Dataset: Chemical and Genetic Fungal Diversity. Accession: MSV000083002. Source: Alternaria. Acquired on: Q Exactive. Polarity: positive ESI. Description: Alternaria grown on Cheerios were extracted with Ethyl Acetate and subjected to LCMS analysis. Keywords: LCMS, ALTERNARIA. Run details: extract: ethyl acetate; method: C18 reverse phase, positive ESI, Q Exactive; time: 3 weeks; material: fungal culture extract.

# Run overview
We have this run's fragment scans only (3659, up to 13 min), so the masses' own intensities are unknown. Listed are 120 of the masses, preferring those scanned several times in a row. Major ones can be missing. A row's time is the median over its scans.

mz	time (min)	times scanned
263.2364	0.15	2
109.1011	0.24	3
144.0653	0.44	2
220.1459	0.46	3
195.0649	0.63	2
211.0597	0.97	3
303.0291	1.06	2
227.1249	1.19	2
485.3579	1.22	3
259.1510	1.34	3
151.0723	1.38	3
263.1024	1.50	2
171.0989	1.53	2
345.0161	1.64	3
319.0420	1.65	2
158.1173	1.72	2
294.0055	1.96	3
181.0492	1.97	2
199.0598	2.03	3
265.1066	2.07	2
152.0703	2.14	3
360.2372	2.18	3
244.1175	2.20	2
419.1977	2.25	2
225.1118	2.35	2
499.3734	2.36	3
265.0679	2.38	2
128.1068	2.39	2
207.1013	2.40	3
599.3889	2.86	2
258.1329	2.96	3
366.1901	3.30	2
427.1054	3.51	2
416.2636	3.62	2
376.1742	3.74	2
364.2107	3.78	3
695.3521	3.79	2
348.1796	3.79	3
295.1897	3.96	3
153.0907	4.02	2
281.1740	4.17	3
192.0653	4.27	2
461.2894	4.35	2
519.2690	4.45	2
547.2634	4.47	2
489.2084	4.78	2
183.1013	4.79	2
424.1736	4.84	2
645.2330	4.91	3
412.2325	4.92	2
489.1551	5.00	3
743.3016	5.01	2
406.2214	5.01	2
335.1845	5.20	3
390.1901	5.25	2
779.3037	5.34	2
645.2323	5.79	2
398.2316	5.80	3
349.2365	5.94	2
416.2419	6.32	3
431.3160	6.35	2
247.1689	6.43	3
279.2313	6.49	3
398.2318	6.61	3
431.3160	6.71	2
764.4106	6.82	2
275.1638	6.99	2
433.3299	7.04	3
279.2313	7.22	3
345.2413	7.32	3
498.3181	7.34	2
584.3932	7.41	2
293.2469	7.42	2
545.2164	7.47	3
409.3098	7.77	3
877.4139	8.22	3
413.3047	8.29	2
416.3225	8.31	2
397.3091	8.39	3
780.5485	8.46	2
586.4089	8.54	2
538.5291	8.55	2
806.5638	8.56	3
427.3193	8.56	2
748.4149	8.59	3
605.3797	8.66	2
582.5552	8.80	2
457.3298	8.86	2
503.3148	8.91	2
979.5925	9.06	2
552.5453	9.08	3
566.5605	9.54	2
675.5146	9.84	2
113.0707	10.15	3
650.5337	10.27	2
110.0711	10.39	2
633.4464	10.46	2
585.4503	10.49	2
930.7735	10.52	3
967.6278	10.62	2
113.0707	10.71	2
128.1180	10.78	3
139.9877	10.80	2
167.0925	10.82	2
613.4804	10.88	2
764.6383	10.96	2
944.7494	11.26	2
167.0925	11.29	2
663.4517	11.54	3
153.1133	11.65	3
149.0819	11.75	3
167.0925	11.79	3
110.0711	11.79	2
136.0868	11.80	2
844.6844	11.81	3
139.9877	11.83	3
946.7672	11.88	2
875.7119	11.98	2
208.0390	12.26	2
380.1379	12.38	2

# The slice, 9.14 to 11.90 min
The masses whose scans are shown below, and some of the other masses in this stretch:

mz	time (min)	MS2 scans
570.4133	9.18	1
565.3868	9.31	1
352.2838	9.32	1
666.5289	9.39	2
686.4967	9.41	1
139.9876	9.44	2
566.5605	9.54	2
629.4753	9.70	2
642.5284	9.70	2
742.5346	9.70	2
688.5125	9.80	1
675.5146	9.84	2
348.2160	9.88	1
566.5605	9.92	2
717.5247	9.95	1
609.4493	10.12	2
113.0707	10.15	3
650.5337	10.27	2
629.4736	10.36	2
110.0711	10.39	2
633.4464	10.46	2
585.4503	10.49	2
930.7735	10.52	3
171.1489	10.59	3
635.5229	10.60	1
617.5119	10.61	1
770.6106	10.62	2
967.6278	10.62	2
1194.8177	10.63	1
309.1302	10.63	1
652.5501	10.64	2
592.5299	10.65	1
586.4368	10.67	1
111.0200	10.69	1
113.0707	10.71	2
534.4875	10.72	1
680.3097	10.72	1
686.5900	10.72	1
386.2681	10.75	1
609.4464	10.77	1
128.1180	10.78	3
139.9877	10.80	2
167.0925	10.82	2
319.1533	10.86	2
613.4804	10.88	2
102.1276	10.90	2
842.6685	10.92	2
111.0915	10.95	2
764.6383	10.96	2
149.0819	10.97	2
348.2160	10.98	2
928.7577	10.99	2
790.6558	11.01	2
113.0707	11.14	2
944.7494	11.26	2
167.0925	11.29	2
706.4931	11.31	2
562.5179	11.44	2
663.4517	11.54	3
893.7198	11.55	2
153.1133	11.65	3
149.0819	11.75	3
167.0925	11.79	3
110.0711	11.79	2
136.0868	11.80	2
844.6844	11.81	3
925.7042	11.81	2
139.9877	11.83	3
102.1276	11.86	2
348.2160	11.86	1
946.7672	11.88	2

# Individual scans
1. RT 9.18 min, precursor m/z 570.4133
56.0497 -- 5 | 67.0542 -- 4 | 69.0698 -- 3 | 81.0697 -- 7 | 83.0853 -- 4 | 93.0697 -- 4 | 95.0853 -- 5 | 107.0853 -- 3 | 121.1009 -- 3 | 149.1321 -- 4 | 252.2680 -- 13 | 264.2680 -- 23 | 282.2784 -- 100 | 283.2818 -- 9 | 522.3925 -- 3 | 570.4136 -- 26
Ion formula C35H56NO5+; adduct and structure open. (p = 0.94).
Fragment ions: 570.4136 C35H56NO5+ (precursor); 282.2784 C18H36NO+; 264.2680 C18H34N+; 252.2680 C17H34N+; 149.1321 C11H17+; 95.0853 C7H11+; 93.0697 C7H9+; 81.0697 C6H9+; 67.0542 C5H7+; 56.0497 C3H6N+

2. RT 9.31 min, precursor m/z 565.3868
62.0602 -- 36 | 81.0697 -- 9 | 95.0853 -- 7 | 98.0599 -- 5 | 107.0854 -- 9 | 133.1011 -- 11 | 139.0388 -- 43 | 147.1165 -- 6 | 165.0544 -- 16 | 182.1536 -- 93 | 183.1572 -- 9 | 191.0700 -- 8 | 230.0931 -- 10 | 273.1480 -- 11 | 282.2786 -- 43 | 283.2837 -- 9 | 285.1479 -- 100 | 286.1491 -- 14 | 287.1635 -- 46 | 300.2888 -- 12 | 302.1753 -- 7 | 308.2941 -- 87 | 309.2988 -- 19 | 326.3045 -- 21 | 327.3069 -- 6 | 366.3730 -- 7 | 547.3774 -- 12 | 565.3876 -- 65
Precursor loses H2O to 547.3774. By mass alone: 147.1165 C11H15+, 139.0388 C7H7O3+, 107.0854 C8H11+, 98.0599 C5H8NO+, 95.0853 C7H11+, 81.0697 C6H9+, 62.0602 C2H8NO+. Tentative formulas, best first: C28H57N2O7S+, score 0.16.

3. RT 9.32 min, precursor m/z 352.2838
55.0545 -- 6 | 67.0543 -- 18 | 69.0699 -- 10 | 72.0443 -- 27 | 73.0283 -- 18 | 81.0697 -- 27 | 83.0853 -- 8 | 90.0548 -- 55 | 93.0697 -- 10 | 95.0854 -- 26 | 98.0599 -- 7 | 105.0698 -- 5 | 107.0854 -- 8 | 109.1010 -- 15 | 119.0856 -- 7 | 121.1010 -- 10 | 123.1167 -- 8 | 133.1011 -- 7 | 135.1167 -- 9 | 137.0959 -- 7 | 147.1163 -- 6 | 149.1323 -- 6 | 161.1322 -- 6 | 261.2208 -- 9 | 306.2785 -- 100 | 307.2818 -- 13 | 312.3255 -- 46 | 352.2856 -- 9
Tentatively the lipid FA 18:2 amide of alanine (C21H37NO3, [M+H]+). (p = 0.53).
Fragment ions: 352.2856 C21H38NO3+ (precursor); 306.2785 C20H36NO+ (loss of CH2O2); 261.2208 C18H29O+ (loss of C3H9NO2); 161.1322 C12H17+ (loss of C9H21NO3); 149.1323 C11H17+; 147.1163 C11H15+; 137.0959 C9H13O+; 135.1167 C10H15+; 123.1167 C9H15+; 121.1010 C9H13+; 119.0856 C9H11+; 109.1010 C8H13+; 107.0854 C8H11+; 105.0698 C8H9+; 98.0599 C5H8NO+; 95.0854 C7H11+; 93.0697 C7H9+; 90.0548 C3H8NO2+; 83.0853 C6H11+; 81.0697 C6H9+; 73.0283 C3H5O2+; 72.0443 C3H6NO+; 69.0699 C5H9+; 67.0543 C5H7+; 55.0545 C4H7+

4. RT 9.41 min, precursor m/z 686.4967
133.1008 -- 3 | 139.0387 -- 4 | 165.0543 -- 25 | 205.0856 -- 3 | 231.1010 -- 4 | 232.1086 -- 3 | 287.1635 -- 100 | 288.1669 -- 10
Tentative formulas, best first: C41H68NO7+, score 0.75. Top candidate: [M+H]+ of C41H67NO7. Under C41H68NO7+: assigned ions: 287.1635 C18H23O3+, 231.1010 C14H15O3+, 165.0543 C9H9O3+, 139.0387 C7H7O3+.

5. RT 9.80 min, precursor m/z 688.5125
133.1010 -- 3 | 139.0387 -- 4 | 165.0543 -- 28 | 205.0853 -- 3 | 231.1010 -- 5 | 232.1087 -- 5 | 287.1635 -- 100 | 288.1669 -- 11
Tentative formulas, best first: C41H70NO7+, score 0.84. Top candidate: [M+H]+ of C41H69NO7. Under C41H70NO7+: fragments: 287.1635 C18H23O3+, 231.1010 C14H15O3+, 165.0543 C9H9O3+, 139.0387 C7H7O3+.

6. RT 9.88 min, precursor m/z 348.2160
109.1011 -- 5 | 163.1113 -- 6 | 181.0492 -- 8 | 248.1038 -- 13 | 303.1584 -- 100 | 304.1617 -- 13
Best ion formula, uncertain: C20H30NO4+. (p = 0.59).
Fragment ions: 303.1584 C18H23O4+ (loss of C2H7N); 248.1038 C14H16O4+•; 181.0492 C9H9O4+ (loss of C11H21N); 163.1113 C11H15O+ (loss of C9H15NO3); 109.1011 C8H13+

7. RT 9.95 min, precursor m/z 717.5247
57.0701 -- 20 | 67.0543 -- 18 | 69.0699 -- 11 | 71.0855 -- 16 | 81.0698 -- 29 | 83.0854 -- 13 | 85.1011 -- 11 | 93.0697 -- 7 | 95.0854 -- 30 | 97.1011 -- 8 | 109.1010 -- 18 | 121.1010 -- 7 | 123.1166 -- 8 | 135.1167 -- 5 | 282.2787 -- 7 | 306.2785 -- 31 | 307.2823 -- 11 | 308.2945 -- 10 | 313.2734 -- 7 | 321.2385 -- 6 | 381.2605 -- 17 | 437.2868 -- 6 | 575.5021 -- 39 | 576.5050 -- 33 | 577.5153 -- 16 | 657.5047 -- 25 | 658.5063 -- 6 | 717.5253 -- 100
Probably PE 34:2, C39H74NO8P, as [M+H]+. What was isolated is the M+1 isotope of that ion. (p = 0.77)

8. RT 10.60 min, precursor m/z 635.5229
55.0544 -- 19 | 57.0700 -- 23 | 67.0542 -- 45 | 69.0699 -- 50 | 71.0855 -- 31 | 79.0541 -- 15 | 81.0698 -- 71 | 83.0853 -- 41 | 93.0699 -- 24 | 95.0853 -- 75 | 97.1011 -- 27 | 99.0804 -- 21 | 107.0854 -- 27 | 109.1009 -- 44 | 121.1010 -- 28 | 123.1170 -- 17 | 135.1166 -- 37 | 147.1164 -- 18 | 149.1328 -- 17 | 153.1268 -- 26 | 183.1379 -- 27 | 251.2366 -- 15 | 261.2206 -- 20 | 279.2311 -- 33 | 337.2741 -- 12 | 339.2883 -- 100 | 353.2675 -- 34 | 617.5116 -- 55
Best ion formula, uncertain: C39H71O6+.
Fragment ions: 617.5116 C39H69O5+ (loss of H2O); 353.2675 C21H37O4+; 339.2883 C21H39O3+; 337.2741 C21H37O3+; 279.2311 C18H31O2+; 261.2206 C18H29O+; 251.2366 C17H31O+; 183.1379 C11H19O2+; 153.1268 C10H17O+; 149.1328 C11H17+; 147.1164 C11H15+; 135.1166 C10H15+; 123.1170 C9H15+; 121.1010 C9H13+; 109.1009 C8H13+; 107.0854 C8H11+; 99.0804 C6H11O+; 97.1011 C7H13+; 95.0853 C7H11+; 93.0699 C7H9+; 83.0853 C6H11+; 81.0698 C6H9+; 79.0541 C6H7+; 71.0855 C5H11+; 69.0699 C5H9+; 67.0542 C5H7+; 57.0700 C4H9+; 55.0544 C4H7+

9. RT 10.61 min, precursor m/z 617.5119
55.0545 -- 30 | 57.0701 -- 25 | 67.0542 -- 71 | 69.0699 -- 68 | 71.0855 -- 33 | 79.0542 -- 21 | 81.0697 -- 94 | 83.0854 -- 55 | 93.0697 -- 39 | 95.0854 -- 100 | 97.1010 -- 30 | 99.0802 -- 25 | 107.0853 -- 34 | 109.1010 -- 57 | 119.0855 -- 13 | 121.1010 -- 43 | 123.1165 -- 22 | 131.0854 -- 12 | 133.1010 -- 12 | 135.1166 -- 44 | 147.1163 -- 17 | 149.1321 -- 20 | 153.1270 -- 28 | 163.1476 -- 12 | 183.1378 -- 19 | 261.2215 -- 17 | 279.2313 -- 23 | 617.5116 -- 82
Best ion formula, uncertain: C39H69O5+. (p = 0.70).
Fragment ions: 617.5116 C39H69O5+ (precursor); 279.2313 C18H31O2+; 261.2215 C18H29O+; 183.1378 C11H19O2+; 163.1476 C12H19+; 153.1270 C10H17O+; 149.1321 C11H17+; 147.1163 C11H15+; 135.1166 C10H15+; 131.0854 C10H11+; 123.1165 C9H15+; 121.1010 C9H13+; 119.0855 C9H11+; 109.1010 C8H13+; 107.0853 C8H11+; 99.0802 C6H11O+; 97.1010 C7H13+; 95.0854 C7H11+; 93.0697 C7H9+; 83.0854 C6H11+; 81.0697 C6H9+; 79.0542 C6H7+; 71.0855 C5H11+; 69.0699 C5H9+; 67.0542 C5H7+; 57.0701 C4H9+; 55.0545 C4H7+

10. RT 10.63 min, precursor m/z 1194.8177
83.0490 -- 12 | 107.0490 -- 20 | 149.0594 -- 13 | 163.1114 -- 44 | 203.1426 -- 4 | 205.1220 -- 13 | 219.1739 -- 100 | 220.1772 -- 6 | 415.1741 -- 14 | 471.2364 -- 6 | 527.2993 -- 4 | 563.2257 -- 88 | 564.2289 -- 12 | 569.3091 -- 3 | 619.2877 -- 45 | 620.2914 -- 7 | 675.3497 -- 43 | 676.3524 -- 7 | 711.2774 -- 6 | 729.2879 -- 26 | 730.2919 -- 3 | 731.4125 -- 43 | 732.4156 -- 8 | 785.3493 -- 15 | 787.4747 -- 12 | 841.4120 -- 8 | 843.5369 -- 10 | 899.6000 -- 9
Likely Antioxidant 1010, CC(C)(C)c1cc(CCC(=O)OCC(COC(=O)CCc2cc(C(C)(C)C)c(O)c(C(C)(C)C)c2)(COC(=O)CCc2cc(C(C)(C)C)c(O)c(C(C)(C)C)c2)COC(=O)CCc2cc(C(C)(C)C)c(O)c(C(C)(C)C)c2)cc(C(C)(C)C)c1O (C73H108O12, [M+NH4]+). (p = 0.84).
Fragment ions: 899.6000 C56H83O9+; 843.5369 C52H75O9+; 841.4120 C49H61O12+; 787.4747 C48H67O9+; 785.3493 C45H53O12+; 731.4125 C44H59O9+; 729.2879 C41H45O12+; 675.3497 C40H51O9+; 471.2364 C27H35O7+; 415.1741 C23H27O7+; 219.1739 C15H23O+; 205.1220 C13H17O2+; 203.1426 C14H19O+; 163.1114 C11H15O+; 149.0594 C9H9O2+; 107.0490 C7H7O+ hydroxybenzyl; 83.0490 C5H7O+
Chance of each structure for C73H108O12 [M+NH4]+: Antioxidant 1010, CC(C)(C)c1cc(CCC(=O)OCC(COC(=O)CCc2cc(C(C)(C)C)c(O)c(C(C)(C)C)c2)(COC(=O)CCc2cc(C(C)(C)C)c(O)c(C(C)(C)C)c2)COC(=O)CCc2cc(C(C)(C)C)c(O)c(C(C)(C)C)c2)cc(C(C)(C)C)c1O, p=0.84; other, p=0.16

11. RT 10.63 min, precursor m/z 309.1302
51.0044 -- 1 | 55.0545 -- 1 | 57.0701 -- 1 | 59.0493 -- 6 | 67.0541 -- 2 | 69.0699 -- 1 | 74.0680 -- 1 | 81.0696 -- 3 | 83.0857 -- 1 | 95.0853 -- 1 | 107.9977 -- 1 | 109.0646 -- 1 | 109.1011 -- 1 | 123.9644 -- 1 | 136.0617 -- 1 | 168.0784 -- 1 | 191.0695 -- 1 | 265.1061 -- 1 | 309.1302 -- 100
Ion C14H22NaO6+, likely [M+Na]+ of C14H22O6; structure open. This scan alone may not settle the call. (p = 0.70).
Fragment ions: 309.1302 C14H22NaO6+ (precursor); 191.0695 C11H11O3+; 168.0784 C9H12O3+•; 109.1011 C8H13+; 109.0646 C7H9O+; 95.0853 C7H11+; 83.0857 C6H11+; 81.0696 C6H9+; 69.0699 C5H9+; 67.0541 C5H7+; 59.0493 C3H7O+; 57.0701 C4H9+; 55.0545 C4H7+

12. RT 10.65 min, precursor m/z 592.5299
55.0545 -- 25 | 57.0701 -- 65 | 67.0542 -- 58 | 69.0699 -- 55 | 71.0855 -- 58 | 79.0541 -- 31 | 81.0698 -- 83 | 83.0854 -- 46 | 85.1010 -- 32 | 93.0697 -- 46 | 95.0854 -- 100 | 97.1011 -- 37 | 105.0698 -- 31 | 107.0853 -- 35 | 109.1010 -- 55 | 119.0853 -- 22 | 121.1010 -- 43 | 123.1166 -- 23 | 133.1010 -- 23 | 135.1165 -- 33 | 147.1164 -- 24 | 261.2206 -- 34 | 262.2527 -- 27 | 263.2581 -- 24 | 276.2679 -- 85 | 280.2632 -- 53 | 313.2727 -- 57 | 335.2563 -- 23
Best ion formula, uncertain: C37H70NO4+. (p = 0.81).
Fragment ions: 335.2563 C21H35O3+; 313.2727 C19H37O3+; 280.2632 C18H34NO+; 276.2679 C19H34N+; 262.2527 C18H32N+; 261.2206 C18H29O+; 147.1164 C11H15+; 135.1165 C10H15+; 123.1166 C9H15+; 121.1010 C9H13+; 119.0853 C9H11+; 109.1010 C8H13+; 107.0853 C8H11+; 105.0698 C8H9+; 97.1011 C7H13+; 95.0854 C7H11+; 93.0697 C7H9+; 85.1010 C6H13+; 83.0854 C6H11+; 81.0698 C6H9+; 79.0541 C6H7+; 71.0855 C5H11+; 69.0699 C5H9+; 67.0542 C5H7+; 57.0701 C4H9+; 55.0545 C4H7+

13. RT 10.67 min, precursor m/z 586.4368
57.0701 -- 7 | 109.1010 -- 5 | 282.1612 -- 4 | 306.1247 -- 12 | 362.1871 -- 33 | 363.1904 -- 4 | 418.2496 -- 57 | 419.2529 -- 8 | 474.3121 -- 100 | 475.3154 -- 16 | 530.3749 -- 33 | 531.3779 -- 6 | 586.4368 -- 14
Ion C36H61NO3P+, likely [M+H]+ of C36H60NO3P; structure open. (p = 0.83). Class: Benzene and substituted derivatives.
Fragment ions: 586.4368 C36H61NO3P+ (precursor); 530.3749 C32H53NO3P+ (loss of C4H8); 474.3121 C28H45NO3P+ (loss of C8H16); 418.2496 C24H37NO3P+ (loss of C12H24); 362.1871 C20H29NO3P+; 306.1247 C16H21NO3P+; 109.1010 C8H13+; 57.0701 C4H9+
Chance of each structure for C36H60NO3P [M+H]+: CCCCN(CCCC)P(=O)(Oc1ccc(C(C)(C)C)cc1C(C)(C)C)Oc1ccc(C(C)(C)C)cc1C(C)(C)C (in silico), p=0.11; CC(C)(C)c1cc(C(C)(C)C)c(OP(N)(=O)Oc2c(C(C)(C)C)cc(C(C)(C)C)cc2C(C)(C)C)c(C(C)(C)C)c1 (in silico), p=0.03; other, p=0.86

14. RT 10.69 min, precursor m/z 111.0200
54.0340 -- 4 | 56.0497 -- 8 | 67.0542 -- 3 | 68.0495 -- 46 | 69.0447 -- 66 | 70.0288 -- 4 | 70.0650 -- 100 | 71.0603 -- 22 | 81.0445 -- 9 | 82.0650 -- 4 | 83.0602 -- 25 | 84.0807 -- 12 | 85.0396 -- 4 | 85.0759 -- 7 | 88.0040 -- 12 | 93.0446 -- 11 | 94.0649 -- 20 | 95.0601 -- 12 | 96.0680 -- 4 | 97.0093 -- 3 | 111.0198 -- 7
Not annotated.

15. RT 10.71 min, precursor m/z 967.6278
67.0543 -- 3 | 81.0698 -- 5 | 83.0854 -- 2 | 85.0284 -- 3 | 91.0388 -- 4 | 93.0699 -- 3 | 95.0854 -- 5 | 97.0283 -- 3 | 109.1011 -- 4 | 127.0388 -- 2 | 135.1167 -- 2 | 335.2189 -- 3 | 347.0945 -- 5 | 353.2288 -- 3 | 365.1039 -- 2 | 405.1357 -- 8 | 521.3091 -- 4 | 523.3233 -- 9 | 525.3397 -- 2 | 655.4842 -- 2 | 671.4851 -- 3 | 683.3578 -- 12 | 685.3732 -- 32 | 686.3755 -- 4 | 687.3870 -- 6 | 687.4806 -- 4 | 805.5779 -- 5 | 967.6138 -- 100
Precursor loses C6H10O5 to 805.5779. By mass alone: 135.1167 C10H15+, 127.0388 C6H7O3+, 109.1011 C8H13+, 97.0283 C5H5O2+, 95.0854 C7H11+, 93.0699 C7H9+, 91.0388 C3H7O3+, 85.0284 C4H5O2+, 83.0854 C6H11+, 81.0698 C6H9+, 67.0543 C5H7+.

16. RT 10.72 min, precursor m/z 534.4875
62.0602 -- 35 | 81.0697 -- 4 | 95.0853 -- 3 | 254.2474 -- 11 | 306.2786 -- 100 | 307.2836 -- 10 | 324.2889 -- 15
Ion C34H64NO3+, likely [M+H]+ of C34H63NO3; structure open. (p = 0.86). Class: Fatty Acyls.
Fragment ions: 324.2889 C20H38NO2+; 306.2786 C20H36NO+; 254.2474 C16H32NO+; 81.0697 C6H9+; 62.0602 C2H8NO+
Chance of each structure for C34H63NO3 [M+H]+: CCCCCC=CCC=CCCCCCCCC(=O)NCCOC(=O)CCCCCCCCCCCCC (in silico), p=0.17; CCCCCC=CCC=CCCCCCCCC(=O)OCCNC(=O)CCCCCCCCCCCCC (in silico), p=0.03; other, p=0.80

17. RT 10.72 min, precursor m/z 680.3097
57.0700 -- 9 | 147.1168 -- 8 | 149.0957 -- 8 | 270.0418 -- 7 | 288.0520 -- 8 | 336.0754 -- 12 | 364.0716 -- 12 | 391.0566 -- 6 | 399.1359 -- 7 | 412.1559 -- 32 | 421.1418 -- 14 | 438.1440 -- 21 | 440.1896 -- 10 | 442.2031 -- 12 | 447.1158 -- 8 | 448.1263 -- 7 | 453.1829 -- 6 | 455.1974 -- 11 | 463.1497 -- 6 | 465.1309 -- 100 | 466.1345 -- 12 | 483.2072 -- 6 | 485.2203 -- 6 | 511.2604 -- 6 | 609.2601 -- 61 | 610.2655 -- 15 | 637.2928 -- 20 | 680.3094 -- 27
By mass alone: 149.0957 C10H13O+, 147.1168 C11H15+, 57.0700 C4H9+.

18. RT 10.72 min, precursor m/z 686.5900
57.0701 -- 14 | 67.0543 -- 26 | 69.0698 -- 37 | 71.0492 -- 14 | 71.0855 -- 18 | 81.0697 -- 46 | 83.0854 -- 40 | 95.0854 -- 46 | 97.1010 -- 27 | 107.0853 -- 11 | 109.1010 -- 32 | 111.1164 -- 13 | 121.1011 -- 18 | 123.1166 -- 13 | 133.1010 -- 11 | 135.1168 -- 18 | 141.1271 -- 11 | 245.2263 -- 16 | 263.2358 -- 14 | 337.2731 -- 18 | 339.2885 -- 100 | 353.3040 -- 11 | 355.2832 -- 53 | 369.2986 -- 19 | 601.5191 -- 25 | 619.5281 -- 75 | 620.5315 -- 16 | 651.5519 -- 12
Tentatively CCCCCCCCC=CCCCCCCCC(=O)OC(COCC(O)CO)COC(=O)CCCCCCCCCCCCCCC or a related isomer (C40H76O7, [M+NH4]+). (p = 0.51).
Fragment ions: 619.5281 C39H71O5+; 601.5191 C39H69O4+; 369.2986 C22H41O4+; 355.2832 C21H39O4+; 353.3040 C22H41O3+; 339.2885 C21H39O3+; 337.2731 C21H37O3+; 263.2358 C18H31O+; 245.2263 C18H29+; 141.1271 C9H17O+; 135.1168 C10H15+; 123.1166 C9H15+; 121.1011 C9H13+; 111.1164 C8H15+; 109.1010 C8H13+; 107.0853 C8H11+; 97.1010 C7H13+; 95.0854 C7H11+; 83.0854 C6H11+; 81.0697 C6H9+; 71.0855 C5H11+; 71.0492 C4H7O+; 69.0698 C5H9+; 67.0543 C5H7+; 57.0701 C4H9+

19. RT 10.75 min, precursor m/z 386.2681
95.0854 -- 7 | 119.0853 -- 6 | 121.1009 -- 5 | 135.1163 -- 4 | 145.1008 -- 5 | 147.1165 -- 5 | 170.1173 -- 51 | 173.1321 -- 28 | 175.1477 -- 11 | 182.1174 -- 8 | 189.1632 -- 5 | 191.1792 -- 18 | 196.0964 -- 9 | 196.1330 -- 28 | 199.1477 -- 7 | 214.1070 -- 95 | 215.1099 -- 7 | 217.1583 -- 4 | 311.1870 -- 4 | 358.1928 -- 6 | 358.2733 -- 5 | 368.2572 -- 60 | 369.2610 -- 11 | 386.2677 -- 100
Ion C24H36NO3+, likely [M+H]+ of C24H35NO3; structure open. (p = 0.92).
Fragment ions: 386.2677 C24H36NO3+ (precursor); 368.2572 C24H34NO2+ (loss of H2O); 358.2733 C23H36NO2+ (loss of CO); 199.1477 C15H19+ (loss of C9H17NO3); 196.1330 C11H18NO2+ (loss of C13H18O); 196.0964 C10H14NO3+ (loss of C14H22); 191.1792 C14H23+ (loss of C10H13NO3); 189.1632 C14H21+ (loss of C10H15NO3); 182.1174 C10H16NO2+; 175.1477 C13H19+; 173.1321 C13H17+; 170.1173 C9H16NO2+; 147.1165 C11H15+; 145.1008 C11H13+; 135.1163 C10H15+; 121.1009 C9H13+; 119.0853 C9H11+; 95.0854 C7H11+

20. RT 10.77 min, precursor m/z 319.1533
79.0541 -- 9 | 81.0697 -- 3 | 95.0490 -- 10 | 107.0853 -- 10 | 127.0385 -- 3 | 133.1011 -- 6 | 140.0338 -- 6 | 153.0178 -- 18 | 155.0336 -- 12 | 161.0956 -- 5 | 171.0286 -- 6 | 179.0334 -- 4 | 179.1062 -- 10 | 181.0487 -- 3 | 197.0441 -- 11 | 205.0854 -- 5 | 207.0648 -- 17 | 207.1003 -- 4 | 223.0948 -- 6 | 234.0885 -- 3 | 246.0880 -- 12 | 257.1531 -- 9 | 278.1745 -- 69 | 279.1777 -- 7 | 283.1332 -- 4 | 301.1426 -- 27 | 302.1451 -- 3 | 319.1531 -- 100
Ion C18H23O5+, likely [M+H]+ of C18H22O5; structure open. (p = 0.85).
Fragment ions: 319.1531 C18H23O5+ (precursor); 301.1426 C18H21O4+ (loss of H2O); 283.1332 C18H19O3+ (loss of 2 H2O); 257.1531 C17H21O2+ (loss of CH2O3); 246.0880 C14H14O4+•; 207.1003 C12H15O3+ (loss of C6H8O2); 207.0648 C11H11O4+ (loss of C7H12O); 205.0854 C12H13O3+ (loss of C6H10O2); 197.0441 C9H9O5+ (loss of C9H14); 181.0487 C9H9O4+ (loss of C9H14O); 179.1062 C11H15O2+ (loss of C7H8O3); 179.0334 C9H7O4+ (loss of C9H16O); 171.0286 C7H7O5+ (loss of C11H16); 161.0956 C11H13O+ (loss of C7H10O4); 155.0336 C7H7O4+ (loss of C11H16O); 153.0178 C7H5O4+ (loss of C11H18O); 127.0385 C6H7O3+ (loss of C12H16O2); 107.0853 C8H11+; 95.0490 C6H7O+; 79.0541 C6H7+

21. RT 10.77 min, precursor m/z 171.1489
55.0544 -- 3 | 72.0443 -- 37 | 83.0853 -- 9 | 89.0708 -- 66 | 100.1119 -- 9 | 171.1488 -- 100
Ion C9H19N2O+, likely [M+H]+ of C9H18N2O; structure open. (p = 0.89).
Fragment ions: 171.1488 C9H19N2O+ (precursor); 100.1119 C6H14N+ (loss of C3H5NO); 89.0708 C3H9N2O+ (loss of C6H10); 83.0853 C6H11+ (loss of C3H8N2O); 72.0443 C3H6NO+ (loss of C6H13N); 55.0544 C4H7+ (loss of C5H12N2O)
Chance of each structure for C9H18N2O [M+H]+: 3-Cyclohexyl-1,1-dimethylurea, CN(C)C(=O)NC1CCCCC1, p=0.28; other, p=0.72

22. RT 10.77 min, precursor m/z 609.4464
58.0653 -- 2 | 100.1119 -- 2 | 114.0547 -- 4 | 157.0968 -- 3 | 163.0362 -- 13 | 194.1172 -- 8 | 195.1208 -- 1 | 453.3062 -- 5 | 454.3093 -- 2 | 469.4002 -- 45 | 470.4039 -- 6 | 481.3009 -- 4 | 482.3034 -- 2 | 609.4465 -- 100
Best ion formula, uncertain: C37H62NaO5+. Another ion of the same compound would help confirm this. (p = 0.74).
Fragment ions: 609.4465 C37H62NaO5+ (precursor); 469.4002 C30H54NaO2+ (loss of C7H8O3); 163.0362 C7H8NaO3+

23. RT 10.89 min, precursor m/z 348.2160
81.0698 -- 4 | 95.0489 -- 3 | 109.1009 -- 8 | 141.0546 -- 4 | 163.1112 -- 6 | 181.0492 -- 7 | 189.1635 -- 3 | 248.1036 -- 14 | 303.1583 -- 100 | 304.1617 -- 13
Best ion formula, uncertain: C20H30NO4+. (p = 0.59).
Fragment ions: 303.1583 C18H23O4+ (loss of C2H7N); 248.1036 C14H16O4+•; 181.0492 C9H9O4+ (loss of C11H21N); 163.1112 C11H15O+ (loss of C9H15NO3); 109.1009 C8H13+

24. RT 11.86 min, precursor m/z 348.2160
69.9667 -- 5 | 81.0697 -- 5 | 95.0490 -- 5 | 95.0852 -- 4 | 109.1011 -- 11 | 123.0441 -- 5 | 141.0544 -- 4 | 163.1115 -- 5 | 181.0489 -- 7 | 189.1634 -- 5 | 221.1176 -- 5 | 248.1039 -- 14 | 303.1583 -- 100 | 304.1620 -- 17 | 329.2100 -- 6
Best ion formula, uncertain: C20H30NO4+. (p = 0.59).
Fragment ions: 303.1583 C18H23O4+ (loss of C2H7N); 248.1039 C14H16O4+•; 221.1176 C13H17O3+ (loss of C7H13NO); 189.1634 C14H21+ (loss of C6H9NO4); 181.0489 C9H9O4+ (loss of C11H21N); 163.1115 C11H15O+ (loss of C9H15NO3); 141.0544 C7H9O3+; 123.0441 C7H7O2+; 109.1011 C8H13+; 95.0490 C6H7O+; 81.0697 C6H9+

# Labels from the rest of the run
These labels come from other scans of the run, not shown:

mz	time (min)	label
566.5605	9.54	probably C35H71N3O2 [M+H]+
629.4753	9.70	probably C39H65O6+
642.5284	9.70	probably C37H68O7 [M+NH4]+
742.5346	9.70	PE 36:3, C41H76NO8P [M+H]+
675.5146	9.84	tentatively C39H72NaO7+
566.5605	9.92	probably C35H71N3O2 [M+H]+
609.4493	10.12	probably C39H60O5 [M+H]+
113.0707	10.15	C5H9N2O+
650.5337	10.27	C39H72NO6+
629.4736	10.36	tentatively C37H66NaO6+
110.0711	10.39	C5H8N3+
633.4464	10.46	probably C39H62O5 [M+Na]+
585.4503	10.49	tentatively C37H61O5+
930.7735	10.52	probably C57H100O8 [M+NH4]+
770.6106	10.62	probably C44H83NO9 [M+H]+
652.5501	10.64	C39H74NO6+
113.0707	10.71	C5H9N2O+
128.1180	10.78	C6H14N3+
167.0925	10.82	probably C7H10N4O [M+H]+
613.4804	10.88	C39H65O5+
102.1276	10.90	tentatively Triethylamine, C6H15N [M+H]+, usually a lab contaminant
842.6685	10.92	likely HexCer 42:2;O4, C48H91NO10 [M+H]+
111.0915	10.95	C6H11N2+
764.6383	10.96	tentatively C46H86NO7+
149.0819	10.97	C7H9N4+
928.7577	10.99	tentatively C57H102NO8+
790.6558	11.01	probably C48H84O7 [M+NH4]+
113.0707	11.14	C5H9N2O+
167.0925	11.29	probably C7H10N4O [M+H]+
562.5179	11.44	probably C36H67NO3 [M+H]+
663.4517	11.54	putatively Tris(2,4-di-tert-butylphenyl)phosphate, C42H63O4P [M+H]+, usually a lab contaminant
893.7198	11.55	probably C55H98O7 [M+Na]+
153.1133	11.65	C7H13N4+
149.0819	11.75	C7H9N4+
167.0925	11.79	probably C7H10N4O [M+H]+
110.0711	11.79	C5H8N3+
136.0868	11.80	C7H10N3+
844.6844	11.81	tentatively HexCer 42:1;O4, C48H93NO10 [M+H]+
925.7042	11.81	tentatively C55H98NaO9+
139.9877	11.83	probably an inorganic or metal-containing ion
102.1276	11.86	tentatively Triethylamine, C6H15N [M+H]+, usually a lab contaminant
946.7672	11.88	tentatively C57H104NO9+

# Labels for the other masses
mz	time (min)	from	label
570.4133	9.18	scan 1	C35H56NO5+
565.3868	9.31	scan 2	unlabelled
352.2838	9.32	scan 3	tentatively FA 18:2 amide of alanine, C21H37NO3 [M+H]+
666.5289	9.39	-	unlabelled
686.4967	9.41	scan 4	unlabelled
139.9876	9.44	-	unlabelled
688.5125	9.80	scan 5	unlabelled
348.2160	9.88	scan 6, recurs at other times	tentatively C20H30NO4+ (perhaps background, or a peak's tail)
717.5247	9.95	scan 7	perhaps an isotope peak of C39H75NO8P+
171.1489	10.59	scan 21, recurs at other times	probably C9H18N2O [M+H]+ (perhaps background, or a peak's tail)
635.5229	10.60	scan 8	tentatively C39H71O6+
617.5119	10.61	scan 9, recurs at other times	tentatively C39H69O5+ (perhaps background, or a peak's tail)
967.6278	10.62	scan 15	unlabelled
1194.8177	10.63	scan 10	likely Antioxidant 1010, C73H108O12 [M+NH4]+, usually a lab contaminant
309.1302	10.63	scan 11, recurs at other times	probably C14H22O6 [M+Na]+ (perhaps background, or a peak's tail)
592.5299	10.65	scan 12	tentatively C37H70NO4+
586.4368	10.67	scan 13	probably C36H60NO3P [M+H]+
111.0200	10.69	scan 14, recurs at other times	unlabelled (perhaps background, or a peak's tail)
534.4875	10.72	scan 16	probably C34H63NO3 [M+H]+
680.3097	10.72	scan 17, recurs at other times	unlabelled (perhaps background, or a peak's tail)
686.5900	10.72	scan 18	tentatively CCCCCCCCC=CCCCCCCCC(=O)OC(COCC(O)CO)COC(=O)CCCCCCCCCCCCCCC or an isomer, C40H76O7 [M+NH4]+
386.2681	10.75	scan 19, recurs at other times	probably C24H35NO3 [M+H]+ (perhaps background, or a peak's tail)
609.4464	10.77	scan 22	tentatively C37H62NaO5+
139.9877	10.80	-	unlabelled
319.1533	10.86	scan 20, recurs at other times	probably C18H22O5 [M+H]+ (perhaps background, or a peak's tail)
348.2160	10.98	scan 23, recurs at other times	tentatively C20H30NO4+ (perhaps background, or a peak's tail)
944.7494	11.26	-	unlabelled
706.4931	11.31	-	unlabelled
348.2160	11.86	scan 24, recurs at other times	tentatively C20H30NO4+ (perhaps background, or a peak's tail)